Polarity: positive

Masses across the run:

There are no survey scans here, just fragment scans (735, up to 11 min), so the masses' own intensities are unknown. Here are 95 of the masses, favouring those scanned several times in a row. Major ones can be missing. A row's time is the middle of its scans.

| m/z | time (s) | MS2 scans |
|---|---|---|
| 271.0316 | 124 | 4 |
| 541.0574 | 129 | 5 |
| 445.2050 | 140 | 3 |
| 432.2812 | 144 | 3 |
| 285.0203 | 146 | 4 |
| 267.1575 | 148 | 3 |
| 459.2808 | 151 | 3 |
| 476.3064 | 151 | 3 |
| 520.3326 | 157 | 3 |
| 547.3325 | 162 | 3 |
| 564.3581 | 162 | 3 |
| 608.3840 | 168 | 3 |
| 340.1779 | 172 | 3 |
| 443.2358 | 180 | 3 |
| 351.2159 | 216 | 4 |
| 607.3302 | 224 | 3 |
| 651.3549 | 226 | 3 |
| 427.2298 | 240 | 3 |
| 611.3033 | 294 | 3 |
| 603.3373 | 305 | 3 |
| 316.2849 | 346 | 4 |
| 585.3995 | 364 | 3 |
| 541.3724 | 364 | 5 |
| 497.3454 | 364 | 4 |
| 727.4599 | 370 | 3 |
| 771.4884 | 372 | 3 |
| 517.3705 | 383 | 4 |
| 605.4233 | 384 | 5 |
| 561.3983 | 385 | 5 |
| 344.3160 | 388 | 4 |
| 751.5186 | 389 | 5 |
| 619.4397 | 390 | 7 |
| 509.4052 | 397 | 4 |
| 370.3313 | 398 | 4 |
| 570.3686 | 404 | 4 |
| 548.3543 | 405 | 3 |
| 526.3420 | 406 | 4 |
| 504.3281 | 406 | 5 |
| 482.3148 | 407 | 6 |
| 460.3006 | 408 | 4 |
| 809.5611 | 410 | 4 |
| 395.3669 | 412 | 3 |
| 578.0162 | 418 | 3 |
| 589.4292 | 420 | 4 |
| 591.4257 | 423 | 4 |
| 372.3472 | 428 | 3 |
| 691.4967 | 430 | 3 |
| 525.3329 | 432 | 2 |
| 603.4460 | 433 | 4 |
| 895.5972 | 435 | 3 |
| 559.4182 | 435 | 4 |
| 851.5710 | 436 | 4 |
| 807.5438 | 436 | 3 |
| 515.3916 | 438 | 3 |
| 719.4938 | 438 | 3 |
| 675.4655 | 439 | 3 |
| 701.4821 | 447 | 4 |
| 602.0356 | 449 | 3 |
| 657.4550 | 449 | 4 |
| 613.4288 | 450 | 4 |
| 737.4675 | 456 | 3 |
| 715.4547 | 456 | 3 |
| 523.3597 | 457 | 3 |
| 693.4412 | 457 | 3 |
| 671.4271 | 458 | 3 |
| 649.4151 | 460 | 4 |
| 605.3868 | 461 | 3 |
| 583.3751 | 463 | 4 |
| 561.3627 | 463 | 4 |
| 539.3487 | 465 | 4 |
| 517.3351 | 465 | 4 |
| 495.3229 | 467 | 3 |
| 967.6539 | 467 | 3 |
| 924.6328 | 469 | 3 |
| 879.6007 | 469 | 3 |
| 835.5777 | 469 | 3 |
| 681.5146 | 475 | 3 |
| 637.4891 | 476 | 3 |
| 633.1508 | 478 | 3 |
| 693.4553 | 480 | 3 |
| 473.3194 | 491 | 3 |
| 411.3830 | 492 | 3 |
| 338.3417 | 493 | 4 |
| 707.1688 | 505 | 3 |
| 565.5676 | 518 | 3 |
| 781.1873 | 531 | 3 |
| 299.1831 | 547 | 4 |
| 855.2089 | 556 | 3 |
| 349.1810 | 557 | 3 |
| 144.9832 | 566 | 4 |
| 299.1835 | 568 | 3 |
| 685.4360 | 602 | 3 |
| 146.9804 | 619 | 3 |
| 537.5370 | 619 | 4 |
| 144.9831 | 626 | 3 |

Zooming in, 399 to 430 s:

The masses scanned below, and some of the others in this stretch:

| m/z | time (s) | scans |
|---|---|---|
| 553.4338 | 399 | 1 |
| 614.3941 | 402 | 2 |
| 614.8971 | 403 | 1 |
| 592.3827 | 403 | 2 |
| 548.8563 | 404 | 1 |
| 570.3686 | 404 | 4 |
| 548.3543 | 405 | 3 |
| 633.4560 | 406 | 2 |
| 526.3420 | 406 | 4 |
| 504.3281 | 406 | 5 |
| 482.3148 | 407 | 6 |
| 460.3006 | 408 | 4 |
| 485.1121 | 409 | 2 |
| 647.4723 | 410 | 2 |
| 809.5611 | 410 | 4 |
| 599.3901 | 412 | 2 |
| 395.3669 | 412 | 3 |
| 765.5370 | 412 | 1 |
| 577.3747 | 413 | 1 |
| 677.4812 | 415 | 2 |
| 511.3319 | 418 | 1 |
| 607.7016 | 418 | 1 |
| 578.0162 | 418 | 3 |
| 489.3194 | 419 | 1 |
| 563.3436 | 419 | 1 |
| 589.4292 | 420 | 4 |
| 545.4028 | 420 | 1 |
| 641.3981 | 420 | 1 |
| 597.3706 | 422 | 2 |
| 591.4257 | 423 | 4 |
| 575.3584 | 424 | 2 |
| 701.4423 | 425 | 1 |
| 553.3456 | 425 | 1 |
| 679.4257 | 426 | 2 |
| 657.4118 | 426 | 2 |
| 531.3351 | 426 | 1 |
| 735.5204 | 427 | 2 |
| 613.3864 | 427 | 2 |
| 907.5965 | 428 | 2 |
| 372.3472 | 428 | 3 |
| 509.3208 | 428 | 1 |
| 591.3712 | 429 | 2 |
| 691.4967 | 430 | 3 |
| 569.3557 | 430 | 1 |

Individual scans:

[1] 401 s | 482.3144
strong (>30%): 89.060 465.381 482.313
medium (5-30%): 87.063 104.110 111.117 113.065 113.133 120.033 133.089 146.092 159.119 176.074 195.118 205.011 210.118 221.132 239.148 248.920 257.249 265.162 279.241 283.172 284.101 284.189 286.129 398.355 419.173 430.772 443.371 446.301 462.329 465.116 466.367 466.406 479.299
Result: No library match. Formula: undetermined. Small ions: 146.092 C5H12N3O2+, 111.117 C8H15+, 89.060 C4H9O2+. Commonly read as 89.060 (polyethylene glycol unit), though other structures fit.

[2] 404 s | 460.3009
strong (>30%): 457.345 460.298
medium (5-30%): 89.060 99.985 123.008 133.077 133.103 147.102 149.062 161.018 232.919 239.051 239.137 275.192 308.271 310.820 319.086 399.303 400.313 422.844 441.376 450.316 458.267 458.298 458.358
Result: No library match. Formula: undetermined. Small ions: 147.102 C7H15O3+, 89.060 C4H9O2+. Commonly read as 89.060 (polyethylene glycol unit), though other structures fit.

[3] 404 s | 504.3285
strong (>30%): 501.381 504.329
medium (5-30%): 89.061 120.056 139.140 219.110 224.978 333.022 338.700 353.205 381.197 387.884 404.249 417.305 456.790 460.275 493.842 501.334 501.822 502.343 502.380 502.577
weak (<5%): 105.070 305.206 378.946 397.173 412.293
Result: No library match. Formula: undetermined. Small ions: 120.056 C6H6N3+, 105.070 C8H9+.

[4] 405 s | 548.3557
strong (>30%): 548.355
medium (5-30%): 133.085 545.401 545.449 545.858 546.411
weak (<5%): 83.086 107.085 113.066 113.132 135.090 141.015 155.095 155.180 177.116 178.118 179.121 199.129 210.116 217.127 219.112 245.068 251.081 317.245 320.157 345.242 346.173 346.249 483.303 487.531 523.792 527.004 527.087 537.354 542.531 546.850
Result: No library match. Formula: undetermined. Small ions: 155.180 C11H23+, 113.132 C8H17+, 107.085 C8H11+, 83.086 C6H11+.

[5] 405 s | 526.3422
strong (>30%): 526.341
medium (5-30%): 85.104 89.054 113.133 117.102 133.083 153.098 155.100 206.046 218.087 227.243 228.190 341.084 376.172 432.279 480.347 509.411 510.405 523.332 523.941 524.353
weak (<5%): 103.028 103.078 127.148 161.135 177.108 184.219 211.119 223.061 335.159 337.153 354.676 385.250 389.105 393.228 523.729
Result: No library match. Formula: undetermined. Small ions: 127.148 C9H19+, 117.102 C5H13N2O+, 113.133 C8H17+.

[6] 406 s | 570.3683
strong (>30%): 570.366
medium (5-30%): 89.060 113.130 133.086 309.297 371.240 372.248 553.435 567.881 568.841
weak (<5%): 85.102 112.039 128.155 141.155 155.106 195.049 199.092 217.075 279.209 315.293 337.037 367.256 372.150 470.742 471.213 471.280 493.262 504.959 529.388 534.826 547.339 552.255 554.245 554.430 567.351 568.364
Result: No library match. Formula: undetermined. Small ions: 133.086 C6H13O3+, 112.039 C5H6NO2+, 89.060 C4H9O2+. Commonly read as 133.086 (polyethylene glycol unit), 89.060 (polyethylene glycol unit), though other structures fit.

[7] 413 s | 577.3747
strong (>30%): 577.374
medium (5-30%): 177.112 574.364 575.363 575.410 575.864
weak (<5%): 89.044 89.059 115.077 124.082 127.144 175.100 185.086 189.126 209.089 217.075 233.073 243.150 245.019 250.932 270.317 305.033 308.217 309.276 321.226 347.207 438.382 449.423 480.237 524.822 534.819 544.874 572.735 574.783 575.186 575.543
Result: Ion formula probably C33H53O8+. This scan alone may not settle the call.

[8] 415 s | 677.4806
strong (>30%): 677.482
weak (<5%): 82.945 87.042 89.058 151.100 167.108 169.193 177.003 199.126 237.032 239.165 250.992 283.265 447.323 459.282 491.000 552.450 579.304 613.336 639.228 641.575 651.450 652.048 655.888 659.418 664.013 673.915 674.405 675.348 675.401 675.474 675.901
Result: Ion formula probably C34H70NaO11+. Another ion of the same compound would help confirm this.

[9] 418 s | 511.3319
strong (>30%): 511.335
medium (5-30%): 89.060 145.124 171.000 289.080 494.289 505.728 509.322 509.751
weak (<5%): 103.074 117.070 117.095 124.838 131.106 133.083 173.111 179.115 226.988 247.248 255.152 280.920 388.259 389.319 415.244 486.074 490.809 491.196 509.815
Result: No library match. Formula: undetermined. Small ions: 117.070 C9H9+, 89.060 C4H9O2+. Commonly read as 89.060 (polyethylene glycol unit), though other structures fit.

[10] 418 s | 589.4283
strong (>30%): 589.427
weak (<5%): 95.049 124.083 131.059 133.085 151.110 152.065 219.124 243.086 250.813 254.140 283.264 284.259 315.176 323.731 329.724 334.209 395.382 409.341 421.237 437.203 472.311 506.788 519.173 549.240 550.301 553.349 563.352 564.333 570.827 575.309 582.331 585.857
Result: Composition C30H62NaO9+; not identified further. Another ion of the same compound would help confirm this.

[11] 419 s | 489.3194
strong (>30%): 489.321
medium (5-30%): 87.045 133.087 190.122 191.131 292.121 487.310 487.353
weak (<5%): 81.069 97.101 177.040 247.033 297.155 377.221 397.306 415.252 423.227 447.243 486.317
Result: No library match. Formula: undetermined. Small ions: 97.101 C7H13+, 81.069 C6H9+.

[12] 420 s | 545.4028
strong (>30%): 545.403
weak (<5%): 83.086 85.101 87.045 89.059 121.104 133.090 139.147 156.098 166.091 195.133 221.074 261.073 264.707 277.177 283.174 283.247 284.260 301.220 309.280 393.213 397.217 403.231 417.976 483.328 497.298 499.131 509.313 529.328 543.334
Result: Composition C28H58NaO8+; not identified further. Another ion of the same compound would help confirm this.

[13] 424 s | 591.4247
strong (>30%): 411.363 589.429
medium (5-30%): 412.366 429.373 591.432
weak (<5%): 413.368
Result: Likely formula C35H58O7 ([M+H]+, ion C35H59O7+).

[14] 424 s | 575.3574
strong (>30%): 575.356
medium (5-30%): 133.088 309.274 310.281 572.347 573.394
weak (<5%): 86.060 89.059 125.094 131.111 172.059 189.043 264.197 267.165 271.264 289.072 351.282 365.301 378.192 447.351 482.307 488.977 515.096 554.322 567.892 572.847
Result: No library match. Formula: undetermined. Small ions: 89.059 C4H9O2+, 86.060 C4H8NO+. Commonly read as 89.059 (polyethylene glycol unit), though other structures fit.

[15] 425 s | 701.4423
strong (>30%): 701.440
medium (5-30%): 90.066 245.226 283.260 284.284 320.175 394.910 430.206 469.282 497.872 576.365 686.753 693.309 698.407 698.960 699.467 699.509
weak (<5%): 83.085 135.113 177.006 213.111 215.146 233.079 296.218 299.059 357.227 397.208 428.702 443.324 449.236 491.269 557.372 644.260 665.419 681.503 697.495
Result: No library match. Formula: undetermined. Neutral losses: 2 H2O to 665.419. Small ions: 83.085 C6H11+.

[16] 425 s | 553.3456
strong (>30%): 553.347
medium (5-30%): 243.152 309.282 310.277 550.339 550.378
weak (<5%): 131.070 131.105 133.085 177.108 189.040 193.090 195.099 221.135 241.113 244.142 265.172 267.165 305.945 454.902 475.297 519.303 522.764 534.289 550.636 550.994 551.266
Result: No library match. Formula: undetermined. Neutral losses: C6H6 to 475.297. Small ions: 131.070 C6H11O3+.

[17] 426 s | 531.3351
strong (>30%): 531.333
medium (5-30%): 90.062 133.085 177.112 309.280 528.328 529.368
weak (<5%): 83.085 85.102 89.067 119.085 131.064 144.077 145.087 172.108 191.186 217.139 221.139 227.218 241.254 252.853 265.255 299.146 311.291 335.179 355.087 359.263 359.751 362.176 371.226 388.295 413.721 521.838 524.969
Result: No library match. Formula: undetermined. Small ions: 144.077 C5H10N3O2+, 119.085 C9H11+, 85.102 C6H13+, 83.085 C6H11+.

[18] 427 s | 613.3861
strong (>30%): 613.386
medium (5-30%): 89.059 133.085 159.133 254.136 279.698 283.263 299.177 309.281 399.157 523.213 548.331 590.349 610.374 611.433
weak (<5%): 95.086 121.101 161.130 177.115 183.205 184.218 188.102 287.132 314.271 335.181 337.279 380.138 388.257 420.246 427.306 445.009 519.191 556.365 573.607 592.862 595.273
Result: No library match. Formula: undetermined. Small ions: 121.101 C9H13+, 95.086 C7H11+.

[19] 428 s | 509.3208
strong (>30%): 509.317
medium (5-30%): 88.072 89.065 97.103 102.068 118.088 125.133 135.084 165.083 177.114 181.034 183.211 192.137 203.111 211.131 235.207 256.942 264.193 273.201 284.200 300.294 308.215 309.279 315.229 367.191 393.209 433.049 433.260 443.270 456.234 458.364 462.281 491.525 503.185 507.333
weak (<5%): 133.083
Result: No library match. Formula: undetermined. Small ions: 125.133 C9H17+.

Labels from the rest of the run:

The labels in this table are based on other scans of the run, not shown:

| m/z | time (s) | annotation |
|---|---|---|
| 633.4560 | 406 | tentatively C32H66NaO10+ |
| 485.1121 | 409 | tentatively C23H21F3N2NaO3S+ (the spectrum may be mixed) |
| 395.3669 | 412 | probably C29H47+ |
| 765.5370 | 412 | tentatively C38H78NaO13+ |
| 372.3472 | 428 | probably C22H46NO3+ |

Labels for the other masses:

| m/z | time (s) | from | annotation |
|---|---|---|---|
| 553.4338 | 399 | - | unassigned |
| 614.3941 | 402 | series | likely a PEG-type polymer or detergent, one of a series 44.026 Da apart in neutral mass |
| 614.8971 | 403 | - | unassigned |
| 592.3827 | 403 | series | likely a PEG-type polymer or detergent, one of a series 44.026 Da apart in neutral mass |
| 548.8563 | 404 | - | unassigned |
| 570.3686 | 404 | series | likely a PEG-type polymer or detergent, one of a series 44.026 Da apart in neutral mass |
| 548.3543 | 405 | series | likely a PEG-type polymer or detergent, one of a series 44.026 Da apart in neutral mass |
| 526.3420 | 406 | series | likely a PEG-type polymer or detergent, one of a series 44.026 Da apart in neutral mass |
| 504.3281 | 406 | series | likely a PEG-type polymer or detergent, one of a series 44.026 Da apart in neutral mass |
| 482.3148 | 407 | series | likely a PEG-type polymer or detergent, one of a series 44.026 Da apart in neutral mass |
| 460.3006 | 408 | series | likely a PEG-type polymer or detergent, one of a series 44.026 Da apart in neutral mass |
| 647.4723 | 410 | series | likely a PEG-type polymer or detergent, one of a series 44.026 Da apart in neutral mass |
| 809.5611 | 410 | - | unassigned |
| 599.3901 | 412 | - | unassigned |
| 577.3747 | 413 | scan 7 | tentatively C33H53O8+ |
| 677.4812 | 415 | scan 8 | tentatively C34H70NaO11+ |
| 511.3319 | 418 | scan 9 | unassigned |
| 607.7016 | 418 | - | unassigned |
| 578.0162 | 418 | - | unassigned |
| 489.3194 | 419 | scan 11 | unassigned |
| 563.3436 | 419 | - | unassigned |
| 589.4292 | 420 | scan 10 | probably C30H62NaO9+ |
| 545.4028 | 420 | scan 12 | probably C28H58NaO8+ |
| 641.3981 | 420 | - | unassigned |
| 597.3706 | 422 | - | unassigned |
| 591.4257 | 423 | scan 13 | probably C35H58O7 [M+H]+ |
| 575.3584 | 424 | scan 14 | unassigned |
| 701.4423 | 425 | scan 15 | unassigned |
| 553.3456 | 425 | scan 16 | unassigned |
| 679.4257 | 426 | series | likely a PEG-type polymer or detergent, one of a series 44.026 Da apart in neutral mass |
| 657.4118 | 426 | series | likely a PEG-type polymer or detergent, one of a series 44.026 Da apart in neutral mass |
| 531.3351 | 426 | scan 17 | unassigned |
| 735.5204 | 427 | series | likely a PEG-type polymer or detergent, one of a series 44.026 Da apart in neutral mass |
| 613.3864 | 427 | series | likely a PEG-type polymer or detergent, one of a series 44.026 Da apart in neutral mass |
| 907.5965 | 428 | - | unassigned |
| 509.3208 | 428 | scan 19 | unassigned |
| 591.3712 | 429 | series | likely a PEG-type polymer or detergent, one of a series 44.026 Da apart in neutral mass |
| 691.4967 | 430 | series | likely a PEG-type polymer or detergent, one of a series 44.026 Da apart in neutral mass |
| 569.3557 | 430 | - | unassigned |